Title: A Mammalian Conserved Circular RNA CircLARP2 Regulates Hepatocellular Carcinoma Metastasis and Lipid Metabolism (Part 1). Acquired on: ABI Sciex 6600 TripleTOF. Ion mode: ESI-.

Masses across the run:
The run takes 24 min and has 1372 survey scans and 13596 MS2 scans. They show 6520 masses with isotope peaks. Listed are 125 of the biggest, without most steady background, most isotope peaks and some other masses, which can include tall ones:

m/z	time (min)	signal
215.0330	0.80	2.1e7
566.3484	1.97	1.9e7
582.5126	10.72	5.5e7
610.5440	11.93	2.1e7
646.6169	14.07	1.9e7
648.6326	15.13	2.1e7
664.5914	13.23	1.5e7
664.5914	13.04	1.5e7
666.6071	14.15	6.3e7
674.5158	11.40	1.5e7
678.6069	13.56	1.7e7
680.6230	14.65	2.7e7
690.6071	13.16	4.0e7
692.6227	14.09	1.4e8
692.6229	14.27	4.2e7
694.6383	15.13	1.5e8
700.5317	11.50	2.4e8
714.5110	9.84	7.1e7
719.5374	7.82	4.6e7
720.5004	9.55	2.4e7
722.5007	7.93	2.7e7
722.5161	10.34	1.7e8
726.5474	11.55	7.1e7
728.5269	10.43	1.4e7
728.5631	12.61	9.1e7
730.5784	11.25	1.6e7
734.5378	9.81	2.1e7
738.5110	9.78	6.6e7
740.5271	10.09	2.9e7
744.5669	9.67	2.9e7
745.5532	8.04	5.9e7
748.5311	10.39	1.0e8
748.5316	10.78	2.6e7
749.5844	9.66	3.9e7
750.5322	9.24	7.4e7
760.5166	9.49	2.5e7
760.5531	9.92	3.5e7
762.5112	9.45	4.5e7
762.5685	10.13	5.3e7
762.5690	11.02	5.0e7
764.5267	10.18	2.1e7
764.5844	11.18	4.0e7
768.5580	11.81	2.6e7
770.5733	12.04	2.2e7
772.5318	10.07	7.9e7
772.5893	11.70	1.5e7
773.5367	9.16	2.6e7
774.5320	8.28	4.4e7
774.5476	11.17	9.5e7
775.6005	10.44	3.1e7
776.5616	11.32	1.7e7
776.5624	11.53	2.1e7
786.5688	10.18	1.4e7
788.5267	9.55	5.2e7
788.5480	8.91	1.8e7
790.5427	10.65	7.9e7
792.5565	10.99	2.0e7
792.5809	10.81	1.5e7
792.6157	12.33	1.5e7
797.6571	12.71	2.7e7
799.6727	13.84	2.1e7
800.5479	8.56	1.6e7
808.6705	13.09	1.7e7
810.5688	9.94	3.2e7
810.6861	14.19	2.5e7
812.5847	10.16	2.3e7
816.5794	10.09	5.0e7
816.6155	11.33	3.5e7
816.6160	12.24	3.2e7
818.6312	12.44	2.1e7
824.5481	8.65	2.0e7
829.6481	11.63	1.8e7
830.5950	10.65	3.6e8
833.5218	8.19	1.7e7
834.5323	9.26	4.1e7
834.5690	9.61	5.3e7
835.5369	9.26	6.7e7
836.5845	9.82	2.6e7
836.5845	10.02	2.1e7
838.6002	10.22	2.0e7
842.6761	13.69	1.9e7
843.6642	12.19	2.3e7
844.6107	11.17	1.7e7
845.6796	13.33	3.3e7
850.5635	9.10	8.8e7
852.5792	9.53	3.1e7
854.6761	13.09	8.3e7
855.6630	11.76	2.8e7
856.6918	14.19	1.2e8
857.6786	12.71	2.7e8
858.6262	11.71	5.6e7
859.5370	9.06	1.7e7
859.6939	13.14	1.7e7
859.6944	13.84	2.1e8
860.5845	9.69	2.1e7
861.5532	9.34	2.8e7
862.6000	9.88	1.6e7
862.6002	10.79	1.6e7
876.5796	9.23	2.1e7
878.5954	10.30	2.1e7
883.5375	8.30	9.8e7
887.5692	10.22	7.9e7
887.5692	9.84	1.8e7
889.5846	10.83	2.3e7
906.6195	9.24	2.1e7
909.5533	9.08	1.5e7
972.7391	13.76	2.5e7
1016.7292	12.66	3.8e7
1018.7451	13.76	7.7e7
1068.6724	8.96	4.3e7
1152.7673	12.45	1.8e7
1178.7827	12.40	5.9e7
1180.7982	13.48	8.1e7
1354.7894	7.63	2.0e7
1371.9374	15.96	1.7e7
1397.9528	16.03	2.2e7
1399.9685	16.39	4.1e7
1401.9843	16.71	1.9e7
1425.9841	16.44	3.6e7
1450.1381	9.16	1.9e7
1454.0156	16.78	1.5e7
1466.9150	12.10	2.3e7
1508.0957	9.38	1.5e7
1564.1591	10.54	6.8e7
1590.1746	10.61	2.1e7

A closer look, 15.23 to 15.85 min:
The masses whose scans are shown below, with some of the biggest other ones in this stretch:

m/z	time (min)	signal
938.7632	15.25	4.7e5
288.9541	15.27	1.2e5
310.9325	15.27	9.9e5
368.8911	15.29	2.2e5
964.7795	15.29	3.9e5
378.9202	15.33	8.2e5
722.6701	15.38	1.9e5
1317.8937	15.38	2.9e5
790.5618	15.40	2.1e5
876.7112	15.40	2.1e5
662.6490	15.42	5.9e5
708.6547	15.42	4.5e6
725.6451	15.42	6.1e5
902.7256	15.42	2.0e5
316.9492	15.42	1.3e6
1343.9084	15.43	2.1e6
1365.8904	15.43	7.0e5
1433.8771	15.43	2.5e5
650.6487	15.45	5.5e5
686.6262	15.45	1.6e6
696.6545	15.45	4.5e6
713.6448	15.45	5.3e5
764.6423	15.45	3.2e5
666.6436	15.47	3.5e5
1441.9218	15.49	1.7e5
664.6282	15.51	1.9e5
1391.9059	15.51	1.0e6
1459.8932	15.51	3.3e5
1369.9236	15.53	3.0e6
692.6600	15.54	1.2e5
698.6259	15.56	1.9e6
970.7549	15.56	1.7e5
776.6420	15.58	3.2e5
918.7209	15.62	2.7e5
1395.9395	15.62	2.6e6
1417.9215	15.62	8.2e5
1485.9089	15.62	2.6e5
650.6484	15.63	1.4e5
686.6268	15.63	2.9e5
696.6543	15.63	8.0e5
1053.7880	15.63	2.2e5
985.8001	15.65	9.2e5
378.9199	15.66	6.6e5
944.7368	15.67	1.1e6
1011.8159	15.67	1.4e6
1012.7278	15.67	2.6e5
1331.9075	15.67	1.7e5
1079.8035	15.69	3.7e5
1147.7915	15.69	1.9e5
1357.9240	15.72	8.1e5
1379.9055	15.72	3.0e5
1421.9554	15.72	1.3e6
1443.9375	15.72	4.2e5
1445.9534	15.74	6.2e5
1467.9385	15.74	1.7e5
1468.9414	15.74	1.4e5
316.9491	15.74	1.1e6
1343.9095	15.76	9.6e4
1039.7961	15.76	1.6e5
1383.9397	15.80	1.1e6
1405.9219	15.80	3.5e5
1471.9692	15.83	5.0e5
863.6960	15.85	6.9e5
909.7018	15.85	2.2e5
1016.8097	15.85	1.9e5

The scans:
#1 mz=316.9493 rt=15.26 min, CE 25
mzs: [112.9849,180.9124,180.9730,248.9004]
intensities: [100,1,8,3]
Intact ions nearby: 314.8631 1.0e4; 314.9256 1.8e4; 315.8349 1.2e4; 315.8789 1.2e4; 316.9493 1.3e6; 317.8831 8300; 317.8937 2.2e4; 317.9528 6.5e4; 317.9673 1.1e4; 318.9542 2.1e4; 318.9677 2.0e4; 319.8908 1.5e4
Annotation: Reads as inorganic or metal-containing ion. Confidence 0.80.

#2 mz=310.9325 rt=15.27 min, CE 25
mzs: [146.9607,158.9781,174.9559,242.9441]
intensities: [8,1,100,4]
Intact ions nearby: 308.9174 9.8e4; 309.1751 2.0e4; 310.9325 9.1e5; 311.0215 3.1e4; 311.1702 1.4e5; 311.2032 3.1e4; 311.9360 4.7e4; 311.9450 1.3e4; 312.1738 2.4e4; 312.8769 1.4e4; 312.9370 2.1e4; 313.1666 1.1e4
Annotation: Reads as inorganic or metal-containing ion. Confidence 0.80.

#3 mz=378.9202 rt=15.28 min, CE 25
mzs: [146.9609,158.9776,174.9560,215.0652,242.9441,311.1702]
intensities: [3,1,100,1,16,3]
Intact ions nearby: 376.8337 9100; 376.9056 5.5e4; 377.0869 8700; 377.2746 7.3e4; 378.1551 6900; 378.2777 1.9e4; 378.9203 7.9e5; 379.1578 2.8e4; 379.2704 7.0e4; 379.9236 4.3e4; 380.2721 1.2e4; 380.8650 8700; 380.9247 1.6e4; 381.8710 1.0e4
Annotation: Reads as inorganic or metal-containing ion. Confidence 0.80.

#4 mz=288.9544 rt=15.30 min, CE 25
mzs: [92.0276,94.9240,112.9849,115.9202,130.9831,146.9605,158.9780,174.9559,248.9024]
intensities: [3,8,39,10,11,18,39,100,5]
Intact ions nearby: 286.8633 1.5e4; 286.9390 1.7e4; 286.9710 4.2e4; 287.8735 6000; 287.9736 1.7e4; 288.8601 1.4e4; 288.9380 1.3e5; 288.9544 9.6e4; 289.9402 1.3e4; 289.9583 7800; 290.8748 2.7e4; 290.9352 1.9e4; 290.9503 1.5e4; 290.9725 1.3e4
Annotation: Reads as inorganic or metal-containing ion. Confidence 0.80. The spectrum may be mixed.

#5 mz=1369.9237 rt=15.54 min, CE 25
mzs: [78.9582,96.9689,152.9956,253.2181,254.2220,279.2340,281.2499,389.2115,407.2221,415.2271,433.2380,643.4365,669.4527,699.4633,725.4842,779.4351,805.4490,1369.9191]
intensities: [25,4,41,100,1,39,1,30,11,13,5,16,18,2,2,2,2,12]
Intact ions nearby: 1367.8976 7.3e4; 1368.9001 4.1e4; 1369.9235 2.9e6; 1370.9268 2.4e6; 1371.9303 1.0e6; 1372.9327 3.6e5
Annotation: Ion C75H135O17P2-, likely [M-H]- of C75H136O17P2; structure open. Confidence 0.73. Likely class: Glycerophospholipids.
Peak assignments:
m/z 152.9956 C3H6O5P-
m/z 253.2181 C16H29O2-
m/z 279.2340 C18H31O2-
m/z 389.2115 C19H34O6P-
m/z 407.2221 C19H36O7P-
m/z 415.2271 C21H36O6P-
m/z 433.2380 C21H38O7P-
m/z 1369.9191 precursor

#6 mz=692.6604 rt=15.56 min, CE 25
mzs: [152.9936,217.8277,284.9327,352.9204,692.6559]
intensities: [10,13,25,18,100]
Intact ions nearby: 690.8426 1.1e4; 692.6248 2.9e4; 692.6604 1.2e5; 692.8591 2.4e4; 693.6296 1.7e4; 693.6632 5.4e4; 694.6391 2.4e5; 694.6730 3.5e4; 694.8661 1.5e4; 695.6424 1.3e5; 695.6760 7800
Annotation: Reads as inorganic or metal-containing ion. Confidence 0.65.

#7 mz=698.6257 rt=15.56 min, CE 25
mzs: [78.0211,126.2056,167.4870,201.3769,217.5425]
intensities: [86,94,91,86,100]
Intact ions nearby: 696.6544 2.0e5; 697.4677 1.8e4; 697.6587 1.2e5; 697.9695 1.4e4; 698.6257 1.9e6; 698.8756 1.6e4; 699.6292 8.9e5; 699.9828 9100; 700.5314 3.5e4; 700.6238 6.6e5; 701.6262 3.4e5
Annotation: Best ion formula, uncertain: C43H85ClNO3-. This ion alone may not settle the call. Much of the strong signal is not assigned to this ion.

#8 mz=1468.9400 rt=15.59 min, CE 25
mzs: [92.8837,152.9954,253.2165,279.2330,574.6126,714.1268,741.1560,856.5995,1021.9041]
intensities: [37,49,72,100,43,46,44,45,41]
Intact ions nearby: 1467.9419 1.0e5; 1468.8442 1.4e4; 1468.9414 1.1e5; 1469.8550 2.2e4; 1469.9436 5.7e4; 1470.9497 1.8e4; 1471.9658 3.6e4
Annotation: Best ion formula, uncertain: C83H137O17P2-. What was isolated is the M+1 isotope of that ion.

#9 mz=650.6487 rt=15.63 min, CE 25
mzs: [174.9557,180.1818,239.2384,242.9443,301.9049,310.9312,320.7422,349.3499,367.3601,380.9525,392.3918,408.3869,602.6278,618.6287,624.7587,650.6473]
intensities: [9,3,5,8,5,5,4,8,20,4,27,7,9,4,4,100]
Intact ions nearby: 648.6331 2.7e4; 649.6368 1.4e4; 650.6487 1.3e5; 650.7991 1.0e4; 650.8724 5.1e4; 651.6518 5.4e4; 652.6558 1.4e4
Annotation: Tentatively the lipid Cer 42:0;O2 (C42H85NO3, [M-H]-). Confidence 0.53.
Peak assignments:
m/z 239.2384 C16H31O-
m/z 367.3601 C24H47O2-
m/z 392.3918 C26H50NO-
m/z 408.3869 C26H50NO2-
m/z 602.6278 C41H80NO- (loss of CH4O2)
m/z 650.6473 precursor

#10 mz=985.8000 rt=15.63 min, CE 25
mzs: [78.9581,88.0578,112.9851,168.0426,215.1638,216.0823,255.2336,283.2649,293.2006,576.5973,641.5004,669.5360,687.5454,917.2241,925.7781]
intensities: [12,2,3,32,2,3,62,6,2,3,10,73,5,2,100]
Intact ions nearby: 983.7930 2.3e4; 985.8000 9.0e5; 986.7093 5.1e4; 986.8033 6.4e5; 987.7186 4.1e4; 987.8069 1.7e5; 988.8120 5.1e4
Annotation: Ion C56H110N2O9P-, likely [M+HCOO]- of C55H109N2O7P; structure open. Confidence 0.98. Likely class: Sphingolipids.
Peak assignments:
m/z 168.0426 C8H8O4-•
m/z 255.2336 C16H31O2-
m/z 283.2649 C18H35O2-
m/z 669.5360 C38H74N2O5P-
m/z 925.7781 C54H106N2O7P- (loss of C2H4O2)
Structure candidates for C55H109N2O7P [M+HCOO]-, most likely first:
CCCCCCCCCCCC=CC(OC(=O)CCCCCCCCCCCCCCC)C(COP(=O)([O-])OCC[N+](C)(C)C)NC(=O)CCCCCCCCCCCCCCCCC (0.09)
CCCCCCCCCCCCCC=CC(OC(=O)CCCCCCCCCCCCCCC)C(COP(=O)([O-])OCC[N+](C)(C)C)NC(=O)CCCCCCCCCCCCCCC (0.09)
something else (0.82)

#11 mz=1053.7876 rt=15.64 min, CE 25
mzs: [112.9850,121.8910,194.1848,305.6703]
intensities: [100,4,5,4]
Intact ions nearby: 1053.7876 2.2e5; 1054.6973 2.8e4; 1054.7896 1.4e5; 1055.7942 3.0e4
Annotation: Appears at about the same time as scan 10, and together they fit one molecule, C55H109N2O7P, as [M+HCOO]- there and [M+HCOO+HCOONa]- here. So this ion is probably C57H111N2NaO11P-.
Peak assignments:
m/z 112.9850 C2H2NaO4-

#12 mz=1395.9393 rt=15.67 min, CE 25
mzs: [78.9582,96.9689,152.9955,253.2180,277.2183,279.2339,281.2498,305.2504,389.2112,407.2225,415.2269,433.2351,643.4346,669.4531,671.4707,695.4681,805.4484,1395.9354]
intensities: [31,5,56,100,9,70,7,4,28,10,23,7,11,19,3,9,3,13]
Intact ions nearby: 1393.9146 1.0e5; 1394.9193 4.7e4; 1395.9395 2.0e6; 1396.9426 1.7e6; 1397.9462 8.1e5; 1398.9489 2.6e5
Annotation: Best ion formula, uncertain: C77H137O17P2-. Confidence 0.53.
Peak assignments:
m/z 152.9955 C3H6O5P-
m/z 253.2180 C16H29O2-
m/z 277.2183 C18H29O2-
m/z 279.2339 C18H31O2-
m/z 281.2498 C18H33O2-
m/z 305.2504 C20H33O2-
m/z 389.2112 C19H34O6P-
m/z 407.2225 C19H36O7P-
m/z 415.2269 C21H36O6P-
m/z 1395.9354 precursor

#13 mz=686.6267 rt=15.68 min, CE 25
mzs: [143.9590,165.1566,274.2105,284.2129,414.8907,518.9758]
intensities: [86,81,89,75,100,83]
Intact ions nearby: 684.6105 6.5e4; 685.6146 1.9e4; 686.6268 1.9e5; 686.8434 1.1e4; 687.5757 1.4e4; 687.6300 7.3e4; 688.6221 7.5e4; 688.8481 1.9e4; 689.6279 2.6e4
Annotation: Appears at about the same time as scan 9, and together they fit one molecule, C42H85NO3, as [M-H]- there and [M+Cl]- here. That would make the ion C42H85ClNO3-.

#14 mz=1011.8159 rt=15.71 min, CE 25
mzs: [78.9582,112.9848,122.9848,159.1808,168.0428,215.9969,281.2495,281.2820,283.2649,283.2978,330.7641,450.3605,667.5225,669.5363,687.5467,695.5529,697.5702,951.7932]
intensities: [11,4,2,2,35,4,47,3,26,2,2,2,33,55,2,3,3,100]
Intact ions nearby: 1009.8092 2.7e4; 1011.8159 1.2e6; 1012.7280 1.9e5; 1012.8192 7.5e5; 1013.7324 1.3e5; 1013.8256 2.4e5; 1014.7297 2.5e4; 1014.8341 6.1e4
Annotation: Best ion formula, uncertain: C58H112N2O9P-. Confidence 0.66.
Peak assignments:
m/z 168.0428 C4H11NO4P-
m/z 281.2495 C18H33O2-
m/z 283.2649 C18H35O2-
m/z 667.5225 C38H72N2O5P-
m/z 669.5363 C38H74N2O5P-
m/z 951.7932 C56H108N2O7P- (loss of C2H4O2)
Structure candidates for C57H111N2O7P [M+HCOO]-, most likely first:
CCCCCCC=CCCCCCCCCCC(=O)OC(C=CCCCCCCCCCCCCC)C(COP(=O)([O-])OCC[N+](C)(C)C)NC(=O)CCCCCCCCCCCCCCC (0.16)
CCCCCCC=CCCCCCCCCCC(=O)OC(C=CCCCCCCCCCCC)C(COP(=O)([O-])OCC[N+](C)(C)C)NC(=O)CCCCCCCCCCCCCCCCC (0.08)
something else (0.76)

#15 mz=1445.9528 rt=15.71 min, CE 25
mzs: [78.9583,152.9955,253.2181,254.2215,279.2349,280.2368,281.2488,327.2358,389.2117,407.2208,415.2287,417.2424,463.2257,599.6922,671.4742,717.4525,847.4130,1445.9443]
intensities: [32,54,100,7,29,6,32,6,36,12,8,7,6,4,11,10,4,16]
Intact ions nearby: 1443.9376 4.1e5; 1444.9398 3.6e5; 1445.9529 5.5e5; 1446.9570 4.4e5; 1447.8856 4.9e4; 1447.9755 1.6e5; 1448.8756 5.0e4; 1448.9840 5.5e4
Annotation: Tentatively the lipid CL 72:9 (C81H140O17P2, [M-H]-). Confidence 0.53.
Peak assignments:
m/z 152.9955 C3H6O5P-
m/z 253.2181 C16H29O2-
m/z 279.2349 C18H31O2-
m/z 281.2488 C18H33O2-
m/z 389.2117 C19H34O6P-
m/z 407.2208 C19H36O7P-
m/z 415.2287 C28H31O3-
m/z 417.2424 C21H38O6P-
m/z 1445.9443 precursor

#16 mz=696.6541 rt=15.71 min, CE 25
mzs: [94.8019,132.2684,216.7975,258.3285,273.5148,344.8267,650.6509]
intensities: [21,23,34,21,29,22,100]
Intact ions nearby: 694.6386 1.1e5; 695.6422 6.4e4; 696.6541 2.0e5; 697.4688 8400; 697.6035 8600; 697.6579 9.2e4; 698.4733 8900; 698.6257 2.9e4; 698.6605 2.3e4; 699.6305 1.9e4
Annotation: Comes out with scan 9, and together they fit one molecule, C42H85NO3, as [M-H]- there and [M+HCOO]- here. That would make the ion C43H86NO5-.

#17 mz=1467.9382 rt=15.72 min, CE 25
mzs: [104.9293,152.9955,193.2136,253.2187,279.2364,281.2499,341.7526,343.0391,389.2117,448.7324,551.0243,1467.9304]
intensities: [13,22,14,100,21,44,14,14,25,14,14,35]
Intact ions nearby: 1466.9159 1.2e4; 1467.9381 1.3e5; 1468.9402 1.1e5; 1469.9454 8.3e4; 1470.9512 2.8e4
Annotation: Appears at about the same time as scan 15, and the two masses fit one molecule, C81H140O17P2, as [M-H]- there and [M+Na-2H]- here. Going by this scan only: Tentatively the lipid CL 74:12 (C83H138O17P2, [M-H]-). Confidence 0.55.
Peak assignments:
m/z 152.9955 C3H6O5P-
m/z 253.2187 C16H29O2-
m/z 281.2499 C18H33O2-
m/z 343.0391 C17H12O6P-
m/z 389.2117 C19H34O6P-
m/z 1467.9304 precursor

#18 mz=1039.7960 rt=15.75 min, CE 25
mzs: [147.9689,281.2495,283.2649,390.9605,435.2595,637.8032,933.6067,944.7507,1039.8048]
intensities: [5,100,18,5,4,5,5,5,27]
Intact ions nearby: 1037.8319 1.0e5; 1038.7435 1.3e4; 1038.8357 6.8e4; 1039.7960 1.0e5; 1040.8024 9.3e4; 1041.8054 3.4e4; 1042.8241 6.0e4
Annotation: Ion C60H112O11P-, likely [M-H]- of C60H113O11P; structure open. Confidence 0.87. Likely class: Glycerophospholipids. A better scan would help confirm this.
Peak assignments:
m/z 281.2495 C18H33O2-
m/z 283.2649 C18H35O2-
m/z 1039.8048 precursor
Structure candidates for C60H113O11P [M-H]-, most likely first:
CCCCCCCCC=CCCCCCCCC(=O)OC(CO)COP(=O)(O)OCC(COC(=O)CCCCCCCCCCCCCCCCC)OC(=O)CCCCCCCC=CCCCCCCCC (0.26)
CCCCCCCCC=CCCCCCCCCCC(=O)OCC(COP(=O)(O)OCC(CO)OC(=O)CCCCCCCCCCCCCCC)OC(=O)CCCCCCCC=CCCCCCCCC (0.07)
CCCCCCCCC=CCCCCCCCCCC(=O)OC(COC(=O)CCCCCCCC=CCCCCCCCC)COP(=O)(O)OCC(CO)OC(=O)CCCCCCCCCCCCCCC (0.06)
something else (0.61)

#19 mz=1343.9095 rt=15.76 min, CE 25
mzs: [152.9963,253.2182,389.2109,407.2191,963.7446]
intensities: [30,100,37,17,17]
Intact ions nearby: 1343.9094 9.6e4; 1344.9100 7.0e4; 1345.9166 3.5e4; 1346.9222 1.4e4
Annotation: Tentatively the lipid CL 64:4 (C73H134O17P2, [M-H]-). Confidence 0.58.
Peak assignments:
m/z 152.9963 C3H6O5P-
m/z 253.2182 C16H29O2-
m/z 389.2109 C19H34O6P-

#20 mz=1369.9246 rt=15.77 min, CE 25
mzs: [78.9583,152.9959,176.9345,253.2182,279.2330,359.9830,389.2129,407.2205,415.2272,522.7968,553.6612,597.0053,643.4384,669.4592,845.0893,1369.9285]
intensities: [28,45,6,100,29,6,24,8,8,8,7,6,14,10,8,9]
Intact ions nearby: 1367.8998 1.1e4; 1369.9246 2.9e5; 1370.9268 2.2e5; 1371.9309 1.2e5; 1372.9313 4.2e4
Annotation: Ion C75H135O17P2-, likely [M-H]- of C75H136O17P2; structure open. Confidence 0.72. Likely class: Glycerophospholipids.
Peak assignments:
m/z 152.9959 C3H6O5P-
m/z 253.2182 C16H29O2-
m/z 279.2330 C18H31O2-
m/z 389.2129 C26H29O3-
m/z 415.2272 C21H36O6P-
m/z 1369.9285 precursor

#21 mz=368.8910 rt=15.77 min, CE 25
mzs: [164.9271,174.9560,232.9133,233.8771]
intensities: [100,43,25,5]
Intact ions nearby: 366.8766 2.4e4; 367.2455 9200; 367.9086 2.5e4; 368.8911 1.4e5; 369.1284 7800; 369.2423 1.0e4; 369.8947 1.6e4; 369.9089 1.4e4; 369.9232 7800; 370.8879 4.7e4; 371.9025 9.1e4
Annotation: Reads as inorganic or metal-containing ion. Confidence 0.80.

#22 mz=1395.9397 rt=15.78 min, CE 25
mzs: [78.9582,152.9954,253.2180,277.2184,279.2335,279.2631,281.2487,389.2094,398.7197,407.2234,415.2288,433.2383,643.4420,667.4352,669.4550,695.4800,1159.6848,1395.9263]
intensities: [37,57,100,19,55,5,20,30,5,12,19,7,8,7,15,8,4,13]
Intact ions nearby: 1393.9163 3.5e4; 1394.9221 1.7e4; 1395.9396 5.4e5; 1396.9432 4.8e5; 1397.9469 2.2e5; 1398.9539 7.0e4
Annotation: Best ion formula, uncertain: C77H137O17P2-. Confidence 0.53.
Peak assignments:
m/z 152.9954 C3H6O5P-
m/z 253.2180 C16H29O2-
m/z 277.2184 C18H29O2-
m/z 279.2335 C18H31O2-
m/z 281.2487 C18H33O2-
m/z 407.2234 C26H31O4-
m/z 415.2288 C28H31O3-
m/z 433.2383 C21H38O7P-
m/z 1159.6848 C60H105O17P2-
m/z 1395.9263 precursor

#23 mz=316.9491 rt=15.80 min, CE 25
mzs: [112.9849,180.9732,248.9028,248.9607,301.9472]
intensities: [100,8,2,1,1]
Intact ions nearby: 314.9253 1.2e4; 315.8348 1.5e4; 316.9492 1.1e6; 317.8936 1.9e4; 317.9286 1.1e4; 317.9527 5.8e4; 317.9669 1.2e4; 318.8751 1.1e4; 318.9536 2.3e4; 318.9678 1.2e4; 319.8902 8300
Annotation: Reads as inorganic or metal-containing ion. Confidence 0.80.

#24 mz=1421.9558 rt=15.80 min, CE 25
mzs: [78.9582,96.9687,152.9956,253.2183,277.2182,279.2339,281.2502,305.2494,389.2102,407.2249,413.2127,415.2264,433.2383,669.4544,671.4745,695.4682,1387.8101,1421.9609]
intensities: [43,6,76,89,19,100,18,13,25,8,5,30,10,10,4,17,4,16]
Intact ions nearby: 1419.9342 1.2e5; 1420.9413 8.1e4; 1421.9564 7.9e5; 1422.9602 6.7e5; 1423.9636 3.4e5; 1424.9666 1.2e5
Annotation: Ion C79H139O17P2-, likely [M-H]- of C79H140O17P2; structure open. Confidence 0.71.
Peak assignments:
m/z 152.9956 C3H6O5P-
m/z 253.2183 C16H29O2-
m/z 277.2182 C18H29O2-
m/z 279.2339 C18H31O2-
m/z 281.2502 C18H33O2-
m/z 305.2494 C20H33O2-
m/z 389.2102 C19H34O6P-
m/z 407.2249 C26H31O4-
m/z 413.2127 C28H29O3-
m/z 415.2264 C21H36O6P-
m/z 433.2383 C21H38O7P-
m/z 1421.9609 precursor

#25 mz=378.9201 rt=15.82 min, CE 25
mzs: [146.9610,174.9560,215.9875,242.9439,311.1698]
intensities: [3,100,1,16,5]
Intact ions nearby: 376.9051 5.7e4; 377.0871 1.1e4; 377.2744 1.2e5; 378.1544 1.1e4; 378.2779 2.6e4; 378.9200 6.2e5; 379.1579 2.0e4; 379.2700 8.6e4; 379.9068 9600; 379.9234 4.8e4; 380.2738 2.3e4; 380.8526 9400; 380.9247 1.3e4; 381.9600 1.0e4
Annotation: Reads as inorganic or metal-containing ion. Confidence 0.80.

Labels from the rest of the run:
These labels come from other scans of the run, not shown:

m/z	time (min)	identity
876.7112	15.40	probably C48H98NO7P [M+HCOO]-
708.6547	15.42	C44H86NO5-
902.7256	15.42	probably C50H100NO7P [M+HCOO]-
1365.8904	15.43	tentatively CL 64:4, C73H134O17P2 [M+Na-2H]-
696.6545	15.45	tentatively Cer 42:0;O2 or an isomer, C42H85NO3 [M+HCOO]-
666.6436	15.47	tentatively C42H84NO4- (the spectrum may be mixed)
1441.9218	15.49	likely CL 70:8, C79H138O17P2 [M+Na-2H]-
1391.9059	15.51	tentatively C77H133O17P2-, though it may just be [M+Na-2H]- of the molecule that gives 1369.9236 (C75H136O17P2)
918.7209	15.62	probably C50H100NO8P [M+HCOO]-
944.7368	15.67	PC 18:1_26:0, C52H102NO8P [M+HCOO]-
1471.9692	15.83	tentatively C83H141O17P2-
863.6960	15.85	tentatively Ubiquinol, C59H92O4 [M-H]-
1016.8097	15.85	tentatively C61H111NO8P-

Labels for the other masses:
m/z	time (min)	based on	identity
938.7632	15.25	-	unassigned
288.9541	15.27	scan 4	probably an inorganic or metal-containing ion
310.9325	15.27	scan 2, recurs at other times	probably an inorganic or metal-containing ion (perhaps background, or a peak's tail)
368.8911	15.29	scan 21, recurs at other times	probably an inorganic or metal-containing ion (perhaps background, or a peak's tail)
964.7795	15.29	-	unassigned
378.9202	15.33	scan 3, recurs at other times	probably an inorganic or metal-containing ion (perhaps background, or a peak's tail)
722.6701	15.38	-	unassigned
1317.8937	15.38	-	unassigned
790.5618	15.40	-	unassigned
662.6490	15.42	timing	probably [M-H]- of the molecule that gives 708.6547 (C43H85NO3)
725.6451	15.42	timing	probably [M+NO3]- of the molecule that gives 708.6547 (C43H85NO3)
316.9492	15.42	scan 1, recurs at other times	probably an inorganic or metal-containing ion (perhaps background, or a peak's tail)
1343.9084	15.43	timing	probably [M-H]- of the molecule that gives 1365.8904 (tentatively CL 64:4)
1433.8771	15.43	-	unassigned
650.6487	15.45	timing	probably [M-H]- of the molecule that gives 696.6545 (tentatively Cer 42:0;O2 or an isomer)
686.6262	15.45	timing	probably [M+Cl]- of the molecule that gives 696.6545 (tentatively Cer 42:0;O2 or an isomer)
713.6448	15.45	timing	probably [M+NO3]- of the molecule that gives 696.6545 (tentatively Cer 42:0;O2 or an isomer)
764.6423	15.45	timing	probably [M+HCOO+HCOONa]- of the molecule that gives 696.6545 (tentatively Cer 42:0;O2 or an isomer)
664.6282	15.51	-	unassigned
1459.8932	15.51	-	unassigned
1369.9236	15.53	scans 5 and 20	probably C75H136O17P2 [M-H]-
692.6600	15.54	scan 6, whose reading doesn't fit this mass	unassigned
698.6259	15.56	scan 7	tentatively C43H85ClNO3- (the spectrum may be mixed)
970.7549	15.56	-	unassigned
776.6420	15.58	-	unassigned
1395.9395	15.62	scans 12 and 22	tentatively C77H137O17P2-
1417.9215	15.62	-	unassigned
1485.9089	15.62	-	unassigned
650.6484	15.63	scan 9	tentatively Cer 42:0;O2, C42H85NO3 [M-H]-
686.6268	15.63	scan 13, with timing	probably [M+Cl]- of the molecule that gives 650.6484 (tentatively Cer 42:0;O2)
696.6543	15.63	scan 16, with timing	probably [M+HCOO]- of the molecule that gives 650.6484 (tentatively Cer 42:0;O2)
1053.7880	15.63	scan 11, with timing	probably [M+HCOO+HCOONa]- of the molecule that gives 985.8001 (C55H109N2O7P)
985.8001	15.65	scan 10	probably C55H109N2O7P [M+HCOO]-
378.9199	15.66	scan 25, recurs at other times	probably an inorganic or metal-containing ion (perhaps background, or a peak's tail)
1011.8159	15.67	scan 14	tentatively C58H112N2O9P-
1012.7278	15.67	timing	probably [M+HCOO+HCOONa]- of the molecule that gives 944.7368 (PC 18:1_26:0)
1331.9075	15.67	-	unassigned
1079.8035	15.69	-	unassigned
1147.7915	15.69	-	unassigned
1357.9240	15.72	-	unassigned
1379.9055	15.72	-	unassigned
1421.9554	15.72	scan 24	probably C79H140O17P2 [M-H]-
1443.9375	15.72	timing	probably [M+Na-2H]- of the molecule that gives 1421.9554 (C79H140O17P2)
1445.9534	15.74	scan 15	tentatively CL 72:9, C81H140O17P2 [M-H]-
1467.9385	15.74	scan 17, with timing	tentatively CL 74:12, C83H138O17P2 [M-H]-, though it may just be [M+Na-2H]- of the molecule that gives 1445.9534 (tentatively CL 72:9)
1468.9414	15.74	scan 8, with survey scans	probably an isotope peak of 1467.9385
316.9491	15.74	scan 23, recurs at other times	probably an inorganic or metal-containing ion (perhaps background, or a peak's tail)
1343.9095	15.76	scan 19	tentatively CL 64:4, C73H134O17P2 [M-H]-
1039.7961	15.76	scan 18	probably C60H113O11P [M-H]-
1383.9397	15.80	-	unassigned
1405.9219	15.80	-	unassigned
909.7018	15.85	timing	probably [M+HCOO]- of the molecule that gives 863.6960 (tentatively Ubiquinol)

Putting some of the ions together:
- At 15.42 min, 3 masses probably come from one molecule, C43H85NO3: 708.6547 [M+HCOO]-, 662.6490 [M-H]- and 725.6451 [M+NO3]-.
- At 15.43 min, 2 masses probably come from one molecule, tentatively CL 64:4 (C73H134O17P2): 1365.8904 [M+Na-2H]- and 1343.9084 [M-H]-.
- At 15.45 min, 5 masses probably come from one molecule, tentatively Cer 42:0;O2 or an isomer (C42H85NO3): 696.6545 [M+HCOO]-, 650.6487 [M-H]-, 686.6262 [M+Cl]-, 713.6448 [M+NO3]- and 764.6423 [M+HCOO+HCOONa]-.
- At 15.63 min, 3 masses probably come from one molecule, tentatively Cer 42:0;O2 (C42H85NO3): 650.6484 [M-H]-, 696.6543 [M+HCOO]- and 686.6268 [M+Cl]-.
- At 15.65 min, 2 masses probably come from one molecule, C55H109N2O7P: 985.8001 [M+HCOO]- and 1053.7880 [M+HCOO+HCOONa]-.
- At 15.67 min, 2 masses probably come from one molecule, PC 18:1_26:0 (C52H102NO8P): 944.7368 [M+HCOO]- and 1012.7278 [M+HCOO+HCOONa]-.
- At 15.72 min, 2 masses probably come from one molecule, C79H140O17P2: 1421.9554 [M-H]- and 1443.9375 [M+Na-2H]-.
- At 15.85 min, 2 masses probably come from one molecule, tentatively Ubiquinol (C59H92O4): 863.6960 [M-H]- and 909.7018 [M+HCOO]-.